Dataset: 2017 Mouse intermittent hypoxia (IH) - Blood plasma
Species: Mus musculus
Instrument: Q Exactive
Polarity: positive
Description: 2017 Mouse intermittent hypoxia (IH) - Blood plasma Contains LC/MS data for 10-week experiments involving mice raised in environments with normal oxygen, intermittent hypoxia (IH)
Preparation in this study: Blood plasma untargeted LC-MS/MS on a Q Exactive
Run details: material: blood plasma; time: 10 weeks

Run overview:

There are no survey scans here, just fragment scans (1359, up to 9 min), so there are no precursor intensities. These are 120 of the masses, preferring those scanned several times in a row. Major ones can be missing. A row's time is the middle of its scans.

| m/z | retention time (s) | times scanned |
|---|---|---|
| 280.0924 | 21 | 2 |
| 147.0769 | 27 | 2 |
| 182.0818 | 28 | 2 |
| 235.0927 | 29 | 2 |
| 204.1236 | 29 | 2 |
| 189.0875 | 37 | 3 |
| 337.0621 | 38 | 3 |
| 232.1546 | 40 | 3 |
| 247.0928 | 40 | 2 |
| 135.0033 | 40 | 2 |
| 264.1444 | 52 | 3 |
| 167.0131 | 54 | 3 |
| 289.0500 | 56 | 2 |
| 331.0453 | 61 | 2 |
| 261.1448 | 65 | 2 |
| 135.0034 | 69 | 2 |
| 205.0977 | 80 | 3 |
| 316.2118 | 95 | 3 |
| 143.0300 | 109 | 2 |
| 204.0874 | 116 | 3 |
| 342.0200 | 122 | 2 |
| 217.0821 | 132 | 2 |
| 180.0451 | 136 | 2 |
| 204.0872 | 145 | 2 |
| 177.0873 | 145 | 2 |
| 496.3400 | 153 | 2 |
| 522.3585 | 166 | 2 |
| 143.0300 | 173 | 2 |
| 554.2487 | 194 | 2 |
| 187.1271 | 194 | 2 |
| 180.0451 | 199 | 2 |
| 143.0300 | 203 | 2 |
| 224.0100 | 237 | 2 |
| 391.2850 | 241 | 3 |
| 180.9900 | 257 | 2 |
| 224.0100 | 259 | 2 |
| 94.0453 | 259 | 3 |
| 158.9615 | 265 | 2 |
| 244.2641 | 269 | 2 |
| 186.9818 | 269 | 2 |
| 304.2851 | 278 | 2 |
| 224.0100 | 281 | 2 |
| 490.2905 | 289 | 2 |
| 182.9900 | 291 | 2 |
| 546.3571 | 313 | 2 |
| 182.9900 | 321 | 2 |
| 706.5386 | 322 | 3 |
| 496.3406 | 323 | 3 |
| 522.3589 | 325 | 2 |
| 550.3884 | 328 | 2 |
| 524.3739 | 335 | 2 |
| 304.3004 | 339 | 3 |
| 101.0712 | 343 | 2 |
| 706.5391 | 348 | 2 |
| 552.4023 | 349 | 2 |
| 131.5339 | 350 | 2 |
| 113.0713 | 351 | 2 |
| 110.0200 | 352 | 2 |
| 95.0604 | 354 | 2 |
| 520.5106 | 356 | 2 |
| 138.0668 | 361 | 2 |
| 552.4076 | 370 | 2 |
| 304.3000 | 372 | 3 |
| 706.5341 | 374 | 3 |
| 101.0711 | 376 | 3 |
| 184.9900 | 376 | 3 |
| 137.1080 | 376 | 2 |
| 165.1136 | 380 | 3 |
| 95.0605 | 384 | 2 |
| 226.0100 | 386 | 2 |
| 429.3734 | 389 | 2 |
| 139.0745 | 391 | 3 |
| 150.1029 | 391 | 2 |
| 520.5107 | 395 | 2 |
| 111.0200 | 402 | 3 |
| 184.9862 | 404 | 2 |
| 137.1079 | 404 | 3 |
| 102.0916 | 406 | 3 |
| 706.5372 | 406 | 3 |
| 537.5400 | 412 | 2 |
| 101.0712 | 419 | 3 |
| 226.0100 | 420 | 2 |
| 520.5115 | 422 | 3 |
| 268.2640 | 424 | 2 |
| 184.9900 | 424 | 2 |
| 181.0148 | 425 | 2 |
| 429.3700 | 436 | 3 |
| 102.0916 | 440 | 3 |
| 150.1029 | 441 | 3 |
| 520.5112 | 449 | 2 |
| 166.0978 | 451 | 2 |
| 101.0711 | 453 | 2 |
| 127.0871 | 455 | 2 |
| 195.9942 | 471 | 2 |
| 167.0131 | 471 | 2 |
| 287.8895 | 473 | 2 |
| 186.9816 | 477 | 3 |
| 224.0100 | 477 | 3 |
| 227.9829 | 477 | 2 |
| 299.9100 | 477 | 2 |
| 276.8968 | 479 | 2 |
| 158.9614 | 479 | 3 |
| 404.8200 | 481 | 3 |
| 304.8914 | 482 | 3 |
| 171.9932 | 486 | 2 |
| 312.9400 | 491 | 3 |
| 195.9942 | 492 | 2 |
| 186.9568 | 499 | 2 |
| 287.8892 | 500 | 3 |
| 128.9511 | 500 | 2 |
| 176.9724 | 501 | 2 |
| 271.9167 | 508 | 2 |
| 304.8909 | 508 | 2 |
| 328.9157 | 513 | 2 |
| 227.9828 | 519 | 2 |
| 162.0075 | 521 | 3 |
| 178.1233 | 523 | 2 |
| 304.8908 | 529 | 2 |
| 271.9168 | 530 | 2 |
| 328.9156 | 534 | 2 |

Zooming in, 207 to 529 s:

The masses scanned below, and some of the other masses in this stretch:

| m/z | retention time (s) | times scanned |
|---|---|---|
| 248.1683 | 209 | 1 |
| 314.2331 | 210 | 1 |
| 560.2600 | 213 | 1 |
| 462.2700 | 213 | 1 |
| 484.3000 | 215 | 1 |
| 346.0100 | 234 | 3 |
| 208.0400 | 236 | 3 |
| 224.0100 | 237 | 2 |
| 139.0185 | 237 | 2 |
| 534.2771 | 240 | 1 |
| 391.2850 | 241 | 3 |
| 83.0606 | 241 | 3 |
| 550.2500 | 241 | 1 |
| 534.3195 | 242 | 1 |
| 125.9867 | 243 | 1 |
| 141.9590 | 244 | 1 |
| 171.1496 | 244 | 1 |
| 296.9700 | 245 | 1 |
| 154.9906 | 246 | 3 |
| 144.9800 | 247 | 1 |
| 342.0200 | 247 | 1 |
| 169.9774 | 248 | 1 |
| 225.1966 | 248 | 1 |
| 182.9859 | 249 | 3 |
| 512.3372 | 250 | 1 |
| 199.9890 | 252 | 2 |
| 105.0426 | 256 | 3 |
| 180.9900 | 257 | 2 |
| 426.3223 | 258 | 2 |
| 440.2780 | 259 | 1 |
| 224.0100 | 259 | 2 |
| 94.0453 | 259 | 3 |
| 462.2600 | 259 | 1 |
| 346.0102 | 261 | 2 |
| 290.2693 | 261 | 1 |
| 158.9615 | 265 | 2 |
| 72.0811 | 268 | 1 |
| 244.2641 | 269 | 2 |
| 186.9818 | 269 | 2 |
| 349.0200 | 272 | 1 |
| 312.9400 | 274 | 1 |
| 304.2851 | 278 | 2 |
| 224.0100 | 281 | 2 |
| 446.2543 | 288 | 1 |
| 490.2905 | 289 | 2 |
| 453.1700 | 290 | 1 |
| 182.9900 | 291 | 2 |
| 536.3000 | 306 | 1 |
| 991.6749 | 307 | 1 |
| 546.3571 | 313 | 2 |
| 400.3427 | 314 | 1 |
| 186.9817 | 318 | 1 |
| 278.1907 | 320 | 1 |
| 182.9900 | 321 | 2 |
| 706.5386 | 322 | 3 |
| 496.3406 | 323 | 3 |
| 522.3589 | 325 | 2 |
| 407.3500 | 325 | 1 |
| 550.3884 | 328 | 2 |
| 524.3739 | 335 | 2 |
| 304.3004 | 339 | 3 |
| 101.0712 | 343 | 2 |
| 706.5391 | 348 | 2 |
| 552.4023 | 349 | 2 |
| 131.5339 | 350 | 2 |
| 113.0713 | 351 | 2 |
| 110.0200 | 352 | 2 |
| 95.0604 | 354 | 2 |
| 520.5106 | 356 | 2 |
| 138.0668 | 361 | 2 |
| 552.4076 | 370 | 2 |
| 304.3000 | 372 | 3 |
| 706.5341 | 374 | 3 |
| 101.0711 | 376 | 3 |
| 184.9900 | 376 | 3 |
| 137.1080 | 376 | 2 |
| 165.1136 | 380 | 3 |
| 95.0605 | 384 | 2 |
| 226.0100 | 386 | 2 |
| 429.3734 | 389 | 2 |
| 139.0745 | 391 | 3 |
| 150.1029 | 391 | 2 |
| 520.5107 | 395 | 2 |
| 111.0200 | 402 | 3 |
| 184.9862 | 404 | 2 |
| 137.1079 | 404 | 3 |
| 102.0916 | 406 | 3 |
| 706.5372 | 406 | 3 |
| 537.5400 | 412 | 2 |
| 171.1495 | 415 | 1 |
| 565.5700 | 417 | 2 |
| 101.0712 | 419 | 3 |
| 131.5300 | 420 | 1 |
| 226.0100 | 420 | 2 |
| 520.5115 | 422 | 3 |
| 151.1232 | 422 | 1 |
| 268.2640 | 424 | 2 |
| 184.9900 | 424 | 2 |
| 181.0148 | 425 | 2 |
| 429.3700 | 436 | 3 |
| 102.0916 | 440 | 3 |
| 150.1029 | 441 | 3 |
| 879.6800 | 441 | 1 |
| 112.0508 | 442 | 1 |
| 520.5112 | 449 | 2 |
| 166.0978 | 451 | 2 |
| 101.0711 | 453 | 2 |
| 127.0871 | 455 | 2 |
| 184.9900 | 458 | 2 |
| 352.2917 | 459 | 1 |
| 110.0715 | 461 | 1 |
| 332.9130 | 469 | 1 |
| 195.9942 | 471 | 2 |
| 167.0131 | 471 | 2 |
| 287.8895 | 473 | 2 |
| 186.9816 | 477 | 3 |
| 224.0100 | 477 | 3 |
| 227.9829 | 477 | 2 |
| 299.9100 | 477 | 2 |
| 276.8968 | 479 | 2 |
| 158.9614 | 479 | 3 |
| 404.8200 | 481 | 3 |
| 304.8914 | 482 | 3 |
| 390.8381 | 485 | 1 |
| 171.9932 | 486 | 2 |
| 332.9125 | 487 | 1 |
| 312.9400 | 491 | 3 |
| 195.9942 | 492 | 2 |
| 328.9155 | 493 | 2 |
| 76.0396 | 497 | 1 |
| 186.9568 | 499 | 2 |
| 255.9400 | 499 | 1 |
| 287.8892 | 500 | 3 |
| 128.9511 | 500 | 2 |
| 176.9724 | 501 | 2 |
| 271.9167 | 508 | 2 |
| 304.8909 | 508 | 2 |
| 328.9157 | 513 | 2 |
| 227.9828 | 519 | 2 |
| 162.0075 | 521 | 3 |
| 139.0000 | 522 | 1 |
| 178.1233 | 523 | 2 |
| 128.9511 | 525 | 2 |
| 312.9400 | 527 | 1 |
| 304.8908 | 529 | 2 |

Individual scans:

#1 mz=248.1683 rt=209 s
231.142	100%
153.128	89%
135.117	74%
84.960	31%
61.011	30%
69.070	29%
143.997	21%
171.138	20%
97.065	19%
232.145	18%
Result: The ion is C12H26NO2S+.

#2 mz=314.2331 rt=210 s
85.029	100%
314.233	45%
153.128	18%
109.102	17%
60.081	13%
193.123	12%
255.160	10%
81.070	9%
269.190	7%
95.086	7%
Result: CAR 10:1, C17H31NO4, [M+H]+; acylcarnitine by its class-specific fragments.

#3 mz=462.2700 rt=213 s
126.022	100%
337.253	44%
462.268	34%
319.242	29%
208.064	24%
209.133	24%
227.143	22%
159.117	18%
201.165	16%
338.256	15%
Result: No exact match. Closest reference: (((7a,12b)-7,12-dihydroxy-24-oxocholan-24-yl)amino)ethanesulfonic acid, CC(CCC(=O)NCCS(=O)(=O)O)C1CCC2C3C(O)CC4CCCCC4(C)C3CC(O)C12C ([M+H-2H2O]+ 464.2829), shifted by -2.0157 (-H2). Ion formula C26H40NO4S+. The scaffold is a hypothesis.

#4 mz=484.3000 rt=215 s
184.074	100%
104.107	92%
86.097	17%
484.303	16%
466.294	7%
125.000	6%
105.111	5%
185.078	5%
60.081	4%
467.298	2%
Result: Low-mass fragments fit 104.107 C5H14NO+, 86.097 C5H12N+.

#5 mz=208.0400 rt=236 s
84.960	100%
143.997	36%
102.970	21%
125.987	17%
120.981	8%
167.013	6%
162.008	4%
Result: Likely calcium adduct ion: CaC7H10N3O2+.

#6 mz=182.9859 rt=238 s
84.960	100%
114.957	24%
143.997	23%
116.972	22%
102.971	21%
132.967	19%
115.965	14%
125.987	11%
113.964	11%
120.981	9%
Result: Reads as inorganic or metal-containing ion.

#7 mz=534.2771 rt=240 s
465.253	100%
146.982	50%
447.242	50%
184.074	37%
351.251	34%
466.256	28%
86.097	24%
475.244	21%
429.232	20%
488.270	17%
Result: Low-mass fragments fit 86.097 C5H12N+.

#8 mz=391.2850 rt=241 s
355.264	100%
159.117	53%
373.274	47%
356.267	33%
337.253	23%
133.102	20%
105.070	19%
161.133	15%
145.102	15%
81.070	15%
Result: Neutral losses: H2O to 373.274, 2 H2O to 355.264, 3 H2O to 337.253. [M+H-H2O]+ of C24H40O5; probably cholic acid, CC(CCC(=O)O)C1CCC2C3C(O)CC4CC(O)CCC4(C)C3CC(O)C12C or a near isomer. Class: Steroids and steroid derivatives.
Candidates, with the chance of each: cholic acid, CC(CCC(=O)O)C1CCC2C3C(O)CC4CC(O)CCC4(C)C3CC(O)C12C as [M+H-H2O]+, p=35% | CC(CCC(=O)O)C1CCC2C3CCC4CC(O)CCC4(C)C34OC4CC12C as [M+H]+, p=4% | 3beta-Hydroxy-11-oxo-5beta-cholan-24-oic Acid, CC(CCC(=O)O)C1CCC2C3CCC4CC(O)CCC4(C)C3C(=O)CC12C as [M+H]+, p=4% | CC(CCC(=O)O)C1CCC2C3C(O)CC4CC(O)CCC4(C)C3C(O)CC12C as [M+H-H2O]+, p=4% | 3alpha,12alpha,15alpha-Trihydroxy-5beta-cholan-24-oic Acid, CC(CCC(=O)O)C1CC(O)C2C3CCC4CC(O)CCC4(C)C3CC(O)C12C as [M+H-H2O]+, p=4% | not listed, p=49%

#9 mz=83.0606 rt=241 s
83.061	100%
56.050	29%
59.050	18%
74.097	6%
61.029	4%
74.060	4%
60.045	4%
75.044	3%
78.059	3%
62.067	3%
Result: Neutral losses: HCN to 56.050. [M+H]+ of C4H6N2; best candidate, uncertain: Fomepizole, Cc1cn[nH]c1.

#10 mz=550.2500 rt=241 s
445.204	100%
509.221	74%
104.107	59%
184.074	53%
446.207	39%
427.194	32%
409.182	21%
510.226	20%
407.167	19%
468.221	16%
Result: Low-mass fragments fit 104.107 C5H14NO+.

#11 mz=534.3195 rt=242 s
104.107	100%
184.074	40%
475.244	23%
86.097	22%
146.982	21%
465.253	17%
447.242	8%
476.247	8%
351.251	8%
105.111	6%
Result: Tentatively the lipid LPC 16:0;O (C24H50NO8P, [M+Na]+).

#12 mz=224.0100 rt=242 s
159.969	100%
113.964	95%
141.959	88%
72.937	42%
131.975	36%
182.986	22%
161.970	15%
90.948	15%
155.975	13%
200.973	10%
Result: Reads as inorganic or metal-containing ion.

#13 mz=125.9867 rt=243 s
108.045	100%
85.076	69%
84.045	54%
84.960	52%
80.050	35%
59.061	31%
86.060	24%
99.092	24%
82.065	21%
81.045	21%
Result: Not annotated.

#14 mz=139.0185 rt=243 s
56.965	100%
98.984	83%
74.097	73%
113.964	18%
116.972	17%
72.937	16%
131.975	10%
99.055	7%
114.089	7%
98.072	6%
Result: Unknown.

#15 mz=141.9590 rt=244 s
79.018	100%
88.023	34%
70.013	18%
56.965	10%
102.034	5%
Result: No annotation.

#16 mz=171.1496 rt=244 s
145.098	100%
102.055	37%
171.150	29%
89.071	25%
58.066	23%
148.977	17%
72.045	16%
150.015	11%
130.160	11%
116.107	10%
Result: Ion formula probably C9H19N2O+. A better scan would help confirm this. Some main peaks are unassigned, so the spectrum may be mixed.

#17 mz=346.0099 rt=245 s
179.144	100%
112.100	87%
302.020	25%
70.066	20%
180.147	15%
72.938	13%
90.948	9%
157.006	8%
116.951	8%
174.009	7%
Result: Likely iron adduct ion: FeC10H14N2O8+.

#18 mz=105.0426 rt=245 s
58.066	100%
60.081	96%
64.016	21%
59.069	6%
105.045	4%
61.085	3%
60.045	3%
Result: The ion is C4H6N2Na+. Another ion of the same compound would help confirm this.

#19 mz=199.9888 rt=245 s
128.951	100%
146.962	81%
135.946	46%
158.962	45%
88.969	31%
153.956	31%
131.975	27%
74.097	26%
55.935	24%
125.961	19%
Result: Reads as inorganic or metal-containing ion.

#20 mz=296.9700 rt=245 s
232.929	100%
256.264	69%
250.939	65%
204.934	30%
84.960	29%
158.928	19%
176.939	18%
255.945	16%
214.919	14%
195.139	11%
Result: Reads as inorganic or metal-containing ion.

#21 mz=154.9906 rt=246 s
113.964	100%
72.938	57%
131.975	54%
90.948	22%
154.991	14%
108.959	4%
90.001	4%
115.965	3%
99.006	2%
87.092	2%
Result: Reads as inorganic or metal-containing ion.

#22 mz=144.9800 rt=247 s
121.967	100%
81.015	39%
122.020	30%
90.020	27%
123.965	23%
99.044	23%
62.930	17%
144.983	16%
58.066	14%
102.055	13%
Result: Not annotated.

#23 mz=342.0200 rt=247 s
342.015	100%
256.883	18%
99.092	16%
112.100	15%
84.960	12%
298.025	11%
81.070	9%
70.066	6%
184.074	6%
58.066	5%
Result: Low-mass fragments fit 99.092 C5H11N2+, 81.070 C6H9+, 70.066 C4H8N+, 58.066 C3H8N+.

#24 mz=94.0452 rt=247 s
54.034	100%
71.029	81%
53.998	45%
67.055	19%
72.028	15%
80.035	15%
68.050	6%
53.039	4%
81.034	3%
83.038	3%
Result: Unassigned.

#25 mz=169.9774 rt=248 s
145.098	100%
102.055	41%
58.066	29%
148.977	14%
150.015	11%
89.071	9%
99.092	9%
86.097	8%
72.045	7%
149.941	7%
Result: Reads as inorganic or metal-containing ion. A better scan would help confirm this.

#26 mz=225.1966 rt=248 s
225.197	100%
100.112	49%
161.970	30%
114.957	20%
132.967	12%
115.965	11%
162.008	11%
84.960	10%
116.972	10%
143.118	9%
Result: Likely Dicyclohexylurea, O=C(NC1CCCCC1)NC1CCCCC1 (C13H24N2O, [M+H]+).

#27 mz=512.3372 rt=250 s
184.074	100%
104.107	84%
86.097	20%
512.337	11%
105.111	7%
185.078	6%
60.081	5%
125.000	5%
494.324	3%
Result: Tentatively the lipid LPC 16:0;O (C24H50NO8P, [M+H]+).

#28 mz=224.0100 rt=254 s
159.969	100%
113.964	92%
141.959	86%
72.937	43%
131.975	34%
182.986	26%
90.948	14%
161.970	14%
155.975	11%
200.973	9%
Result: Reads as inorganic or metal-containing ion.

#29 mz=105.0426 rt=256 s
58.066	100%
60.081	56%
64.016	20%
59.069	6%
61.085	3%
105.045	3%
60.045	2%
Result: Ion formula probably C4H6N2Na+. Another ion of the same compound would help confirm this.

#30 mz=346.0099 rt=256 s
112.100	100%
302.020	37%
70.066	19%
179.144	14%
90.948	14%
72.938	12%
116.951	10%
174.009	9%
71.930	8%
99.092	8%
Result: Likely iron adduct ion: FeC10H14N2O8+.

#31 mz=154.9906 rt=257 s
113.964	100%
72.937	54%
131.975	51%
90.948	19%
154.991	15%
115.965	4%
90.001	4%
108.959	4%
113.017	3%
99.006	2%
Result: Reads as inorganic or metal-containing ion.

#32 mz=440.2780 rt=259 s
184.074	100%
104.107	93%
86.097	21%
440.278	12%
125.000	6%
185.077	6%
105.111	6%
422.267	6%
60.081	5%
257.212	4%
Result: Lipid: LPC 12:0 (C20H42NO7P, [M+H]+).

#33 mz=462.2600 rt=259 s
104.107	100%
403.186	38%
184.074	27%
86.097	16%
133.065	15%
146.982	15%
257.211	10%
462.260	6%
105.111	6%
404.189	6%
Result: Comes out with scan 32, and the two masses fit one molecule, C20H42NO7P, as [M+H]+ there and [M+Na]+ here. Neutral losses: C3H9N to 403.186. Likely the lipid LPC 12:0 (C20H42NO7P, [M+Na]+).

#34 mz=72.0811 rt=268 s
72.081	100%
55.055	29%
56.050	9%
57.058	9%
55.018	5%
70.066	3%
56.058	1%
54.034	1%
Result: Neutral losses: NH3 to 55.055. Ion C4H10N+, likely [M+H]+ of C4H9N; structure open.
Candidates for C4H9N [M+H]+, with the chance of each: Pyrrolidine, C1CCNC1, p=43% | 3-Buten-1-amine, C=CCCN, p=8% | cyclopropyl(methanidyl)azanium, [CH2-][NH2+]C1CC1, p=3% | not listed, p=46%

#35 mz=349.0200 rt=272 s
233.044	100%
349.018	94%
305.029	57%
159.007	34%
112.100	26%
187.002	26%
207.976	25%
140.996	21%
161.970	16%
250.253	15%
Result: Not annotated.

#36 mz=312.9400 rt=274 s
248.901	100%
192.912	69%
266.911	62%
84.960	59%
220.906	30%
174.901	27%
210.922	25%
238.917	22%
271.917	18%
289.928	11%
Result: Reads as inorganic or metal-containing ion.

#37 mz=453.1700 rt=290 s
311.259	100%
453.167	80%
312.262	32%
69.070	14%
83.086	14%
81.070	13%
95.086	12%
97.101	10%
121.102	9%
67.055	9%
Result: Low-mass fragments fit 97.101 C7H13+, 95.086 C7H11+, 83.086 C6H11+, 81.070 C6H9+, 69.070 C5H9+.

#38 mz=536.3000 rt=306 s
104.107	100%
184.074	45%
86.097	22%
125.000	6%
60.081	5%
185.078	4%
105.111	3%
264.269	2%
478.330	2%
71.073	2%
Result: Low-mass fragments fit 104.107 C5H14NO+, 86.097 C5H12N+. Candidate ion formulas, none certain: C25H47NO9P+, score 0.50.

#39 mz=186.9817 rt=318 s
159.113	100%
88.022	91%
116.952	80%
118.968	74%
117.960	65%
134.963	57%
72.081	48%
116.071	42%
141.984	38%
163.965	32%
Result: Unknown.

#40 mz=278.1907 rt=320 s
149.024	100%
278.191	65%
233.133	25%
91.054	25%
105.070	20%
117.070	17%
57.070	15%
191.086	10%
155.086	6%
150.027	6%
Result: Neutral losses: C2H7N to 233.133. The ion is C20H24N+.

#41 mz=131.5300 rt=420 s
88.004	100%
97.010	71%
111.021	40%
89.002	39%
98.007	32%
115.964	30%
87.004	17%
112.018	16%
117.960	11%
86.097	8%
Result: Not annotated.

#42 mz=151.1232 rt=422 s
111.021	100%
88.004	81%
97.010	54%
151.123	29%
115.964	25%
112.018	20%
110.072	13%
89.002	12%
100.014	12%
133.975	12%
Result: No annotation.

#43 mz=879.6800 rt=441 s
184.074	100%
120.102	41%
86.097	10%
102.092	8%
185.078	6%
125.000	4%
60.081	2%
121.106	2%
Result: Low-mass fragments fit 120.102 C5H14NO2+, 86.097 C5H12N+.

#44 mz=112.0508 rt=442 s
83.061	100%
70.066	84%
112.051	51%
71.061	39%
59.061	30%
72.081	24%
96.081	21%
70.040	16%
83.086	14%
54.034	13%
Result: Neutral losses: C2H2O to 70.040. Ion C4H6N3O+, likely [M+H]+ of C4H5N3O; structure open.

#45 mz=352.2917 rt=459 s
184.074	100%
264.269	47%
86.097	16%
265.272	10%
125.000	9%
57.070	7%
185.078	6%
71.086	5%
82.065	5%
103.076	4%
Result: Low-mass fragments fit 86.097 C5H12N+, 71.086 C5H11+, 57.070 C4H9+.

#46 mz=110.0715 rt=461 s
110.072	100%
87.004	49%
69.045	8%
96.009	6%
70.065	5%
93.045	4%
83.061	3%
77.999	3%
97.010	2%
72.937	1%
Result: Ion C5H8N3+, likely [M+H]+ of C5H7N3; structure open.

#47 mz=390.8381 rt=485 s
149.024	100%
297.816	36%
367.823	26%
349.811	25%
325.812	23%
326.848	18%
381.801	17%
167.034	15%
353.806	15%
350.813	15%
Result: Reads as inorganic or metal-containing ion.

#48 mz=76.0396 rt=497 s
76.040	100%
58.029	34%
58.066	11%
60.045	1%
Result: Neutral losses: H2O to 58.029. Ion C2H6NO2+, likely [M+H]+ of C2H5NO2; structure open. Class: Carboxylic acids and derivatives.
Candidates for C2H5NO2 [M+H]+, with the chance of each: Glycine, NCC(=O)O, p=45% | not listed, p=55%

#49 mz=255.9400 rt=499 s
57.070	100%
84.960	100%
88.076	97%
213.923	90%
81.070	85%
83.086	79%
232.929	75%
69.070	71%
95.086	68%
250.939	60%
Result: Unknown.

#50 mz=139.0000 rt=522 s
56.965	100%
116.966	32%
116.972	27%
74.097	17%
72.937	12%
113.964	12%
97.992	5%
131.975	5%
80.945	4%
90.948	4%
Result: Reads as inorganic or metal-containing ion.

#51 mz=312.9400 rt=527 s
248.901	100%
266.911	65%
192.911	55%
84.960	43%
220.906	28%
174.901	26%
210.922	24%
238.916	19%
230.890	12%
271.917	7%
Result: Reads as inorganic or metal-containing ion.

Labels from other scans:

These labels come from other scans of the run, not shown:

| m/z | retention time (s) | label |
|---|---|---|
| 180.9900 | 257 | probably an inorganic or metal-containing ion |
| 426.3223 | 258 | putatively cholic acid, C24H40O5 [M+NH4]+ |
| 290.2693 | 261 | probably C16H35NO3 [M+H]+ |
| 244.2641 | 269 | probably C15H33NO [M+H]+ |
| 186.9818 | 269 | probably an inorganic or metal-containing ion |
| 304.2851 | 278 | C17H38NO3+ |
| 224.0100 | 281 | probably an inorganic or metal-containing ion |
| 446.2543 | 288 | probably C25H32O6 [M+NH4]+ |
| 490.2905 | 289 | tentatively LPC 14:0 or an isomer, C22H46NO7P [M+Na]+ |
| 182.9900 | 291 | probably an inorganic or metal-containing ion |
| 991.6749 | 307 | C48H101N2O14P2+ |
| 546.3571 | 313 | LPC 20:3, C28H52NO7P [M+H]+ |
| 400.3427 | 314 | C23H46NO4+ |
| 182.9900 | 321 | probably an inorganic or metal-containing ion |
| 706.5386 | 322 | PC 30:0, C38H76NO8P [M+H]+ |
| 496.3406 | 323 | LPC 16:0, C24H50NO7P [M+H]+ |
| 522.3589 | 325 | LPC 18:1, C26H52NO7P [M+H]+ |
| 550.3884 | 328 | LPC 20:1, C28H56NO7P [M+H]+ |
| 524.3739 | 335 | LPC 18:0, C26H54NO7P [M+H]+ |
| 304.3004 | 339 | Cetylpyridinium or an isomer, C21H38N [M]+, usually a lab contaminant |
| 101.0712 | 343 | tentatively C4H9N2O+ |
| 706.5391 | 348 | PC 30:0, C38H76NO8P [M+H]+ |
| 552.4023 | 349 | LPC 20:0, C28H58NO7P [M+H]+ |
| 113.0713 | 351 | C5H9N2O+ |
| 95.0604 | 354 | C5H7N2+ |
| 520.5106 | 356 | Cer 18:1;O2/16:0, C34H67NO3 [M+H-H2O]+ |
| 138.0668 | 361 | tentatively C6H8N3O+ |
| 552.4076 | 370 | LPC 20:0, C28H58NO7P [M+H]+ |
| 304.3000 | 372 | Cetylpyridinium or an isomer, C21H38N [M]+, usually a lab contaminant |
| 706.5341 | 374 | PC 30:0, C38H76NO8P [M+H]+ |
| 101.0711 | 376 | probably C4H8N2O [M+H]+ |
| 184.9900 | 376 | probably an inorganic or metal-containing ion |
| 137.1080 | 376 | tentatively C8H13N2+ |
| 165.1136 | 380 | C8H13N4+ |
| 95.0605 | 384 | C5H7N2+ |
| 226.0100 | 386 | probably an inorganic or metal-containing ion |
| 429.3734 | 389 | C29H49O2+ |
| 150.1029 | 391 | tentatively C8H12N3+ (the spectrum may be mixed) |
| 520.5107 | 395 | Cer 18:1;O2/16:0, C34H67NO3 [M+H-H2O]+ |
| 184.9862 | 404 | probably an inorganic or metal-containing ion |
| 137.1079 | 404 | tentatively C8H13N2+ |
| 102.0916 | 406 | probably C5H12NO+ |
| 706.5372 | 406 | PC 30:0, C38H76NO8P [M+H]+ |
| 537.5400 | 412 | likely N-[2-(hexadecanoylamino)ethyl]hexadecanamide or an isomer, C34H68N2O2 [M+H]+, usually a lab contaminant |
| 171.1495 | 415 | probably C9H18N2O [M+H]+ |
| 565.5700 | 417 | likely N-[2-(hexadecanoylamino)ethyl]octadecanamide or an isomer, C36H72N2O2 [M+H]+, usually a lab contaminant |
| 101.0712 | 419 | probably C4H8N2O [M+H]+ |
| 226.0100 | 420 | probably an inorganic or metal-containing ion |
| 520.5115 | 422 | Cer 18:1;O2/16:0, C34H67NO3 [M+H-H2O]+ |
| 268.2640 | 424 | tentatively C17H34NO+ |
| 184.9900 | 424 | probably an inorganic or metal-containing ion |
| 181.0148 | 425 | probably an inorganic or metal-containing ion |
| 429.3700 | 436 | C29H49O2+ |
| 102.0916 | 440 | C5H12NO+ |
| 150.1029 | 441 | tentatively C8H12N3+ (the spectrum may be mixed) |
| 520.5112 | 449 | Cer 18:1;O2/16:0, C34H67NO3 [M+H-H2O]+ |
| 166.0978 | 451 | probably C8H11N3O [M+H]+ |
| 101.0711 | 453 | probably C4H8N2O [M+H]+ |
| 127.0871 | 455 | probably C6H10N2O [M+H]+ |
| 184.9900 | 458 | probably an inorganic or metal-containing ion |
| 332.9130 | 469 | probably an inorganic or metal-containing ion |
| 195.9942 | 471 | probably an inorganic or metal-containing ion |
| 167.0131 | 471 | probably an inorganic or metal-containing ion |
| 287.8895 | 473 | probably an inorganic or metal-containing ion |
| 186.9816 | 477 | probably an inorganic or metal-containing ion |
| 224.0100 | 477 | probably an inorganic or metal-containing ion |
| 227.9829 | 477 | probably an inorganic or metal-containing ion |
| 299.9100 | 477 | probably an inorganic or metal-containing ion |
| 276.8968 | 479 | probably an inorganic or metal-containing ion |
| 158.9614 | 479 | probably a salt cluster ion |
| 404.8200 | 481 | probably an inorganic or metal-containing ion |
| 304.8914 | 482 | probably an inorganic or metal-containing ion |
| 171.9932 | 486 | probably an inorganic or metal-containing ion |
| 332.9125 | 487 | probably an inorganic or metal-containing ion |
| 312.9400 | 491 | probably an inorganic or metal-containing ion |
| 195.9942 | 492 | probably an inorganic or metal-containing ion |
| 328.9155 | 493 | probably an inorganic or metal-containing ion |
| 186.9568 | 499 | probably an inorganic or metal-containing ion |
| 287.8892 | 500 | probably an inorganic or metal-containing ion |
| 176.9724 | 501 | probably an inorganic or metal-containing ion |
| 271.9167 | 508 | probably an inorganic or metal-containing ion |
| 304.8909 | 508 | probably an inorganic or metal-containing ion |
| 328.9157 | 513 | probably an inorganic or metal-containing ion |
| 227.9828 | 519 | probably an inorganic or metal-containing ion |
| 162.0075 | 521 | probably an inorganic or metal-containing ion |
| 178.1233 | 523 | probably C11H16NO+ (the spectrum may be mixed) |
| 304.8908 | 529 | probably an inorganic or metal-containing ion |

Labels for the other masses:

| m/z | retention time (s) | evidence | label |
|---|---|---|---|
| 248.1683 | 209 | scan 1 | C12H26NO2S+ |
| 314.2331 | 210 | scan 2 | CAR 10:1, C17H31NO4 [M+H]+ |
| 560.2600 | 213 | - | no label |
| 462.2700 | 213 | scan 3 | C26H40NO4S+ |
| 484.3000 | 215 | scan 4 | no label |
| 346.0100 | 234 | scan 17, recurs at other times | probably an iron adduct ion (perhaps background, or a peak's tail) |
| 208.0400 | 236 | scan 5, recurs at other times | probably a calcium adduct ion (perhaps background, or a peak's tail) |
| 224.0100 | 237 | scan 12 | probably an inorganic or metal-containing ion |
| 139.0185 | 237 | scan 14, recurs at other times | no label (perhaps background, or a peak's tail) |
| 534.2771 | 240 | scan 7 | no label |
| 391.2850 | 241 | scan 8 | likely cholic acid or an isomer, C24H40O5 [M+H-H2O]+ |
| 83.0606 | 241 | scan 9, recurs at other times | tentatively Fomepizole, C4H6N2 [M+H]+ (perhaps background, or a peak's tail) |
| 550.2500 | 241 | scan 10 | no label |
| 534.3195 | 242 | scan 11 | tentatively LPC 16:0;O, C24H50NO8P [M+Na]+ |
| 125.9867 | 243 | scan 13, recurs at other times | no label (perhaps background, or a peak's tail) |
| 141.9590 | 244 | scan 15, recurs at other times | no label (perhaps background, or a peak's tail) |
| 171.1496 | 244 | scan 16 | tentatively C9H19N2O+ (the spectrum may be mixed) |
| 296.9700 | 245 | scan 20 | probably an inorganic or metal-containing ion |
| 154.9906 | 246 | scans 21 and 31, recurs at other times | probably an inorganic or metal-containing ion (perhaps background, or a peak's tail) |
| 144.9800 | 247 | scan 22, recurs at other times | no label (perhaps background, or a peak's tail) |
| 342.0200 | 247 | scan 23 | no label |
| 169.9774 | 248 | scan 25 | probably an inorganic or metal-containing ion |
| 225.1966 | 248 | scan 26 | likely Dicyclohexylurea, C13H24N2O [M+H]+, usually a lab contaminant |
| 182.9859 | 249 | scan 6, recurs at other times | probably an inorganic or metal-containing ion (perhaps background, or a peak's tail) |
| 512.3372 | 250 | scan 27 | tentatively LPC 16:0;O, C24H50NO8P [M+H]+ |
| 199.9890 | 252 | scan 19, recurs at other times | probably an inorganic or metal-containing ion (perhaps background, or a peak's tail) |
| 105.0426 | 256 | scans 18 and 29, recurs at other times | probably C4H6N2Na+ (perhaps background, or a peak's tail) |
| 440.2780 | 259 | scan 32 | LPC 12:0, C20H42NO7P [M+H]+ |
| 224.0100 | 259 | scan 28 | probably an inorganic or metal-containing ion |
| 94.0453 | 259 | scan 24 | no label |
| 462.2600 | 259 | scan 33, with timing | probably [M+Na]+ of the molecule that gives 440.2780 (LPC 12:0) |
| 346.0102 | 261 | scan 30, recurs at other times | probably an iron adduct ion (perhaps background, or a peak's tail) |
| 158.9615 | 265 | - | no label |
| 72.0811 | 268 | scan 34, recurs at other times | probably C4H9N [M+H]+ (perhaps background, or a peak's tail) |
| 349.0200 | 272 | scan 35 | no label |
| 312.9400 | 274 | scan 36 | probably an inorganic or metal-containing ion |
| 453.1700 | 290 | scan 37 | no label |
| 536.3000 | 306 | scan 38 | no label |
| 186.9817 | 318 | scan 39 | no label |
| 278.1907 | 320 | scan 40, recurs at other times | C20H24N+ (perhaps background, or a peak's tail) |
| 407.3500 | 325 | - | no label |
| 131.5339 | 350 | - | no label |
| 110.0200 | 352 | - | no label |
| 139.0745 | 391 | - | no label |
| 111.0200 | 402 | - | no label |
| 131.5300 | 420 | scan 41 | no label |
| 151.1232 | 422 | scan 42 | no label |
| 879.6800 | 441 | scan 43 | no label |
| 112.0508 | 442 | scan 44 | probably C4H5N3O [M+H]+ |
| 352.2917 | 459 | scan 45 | no label |
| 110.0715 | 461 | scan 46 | probably C5H7N3 [M+H]+ |
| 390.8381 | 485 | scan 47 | probably an inorganic or metal-containing ion |
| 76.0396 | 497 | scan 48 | probably C2H5NO2 [M+H]+ |
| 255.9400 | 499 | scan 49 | no label |
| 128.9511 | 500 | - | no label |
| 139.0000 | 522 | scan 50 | probably an inorganic or metal-containing ion |
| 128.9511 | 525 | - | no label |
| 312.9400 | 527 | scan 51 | probably an inorganic or metal-containing ion |

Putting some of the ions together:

- At 259 s, 2 masses probably come from one molecule, LPC 12:0 (C20H42NO7P): 440.2780 [M+H]+ and 462.2600 [M+Na]+.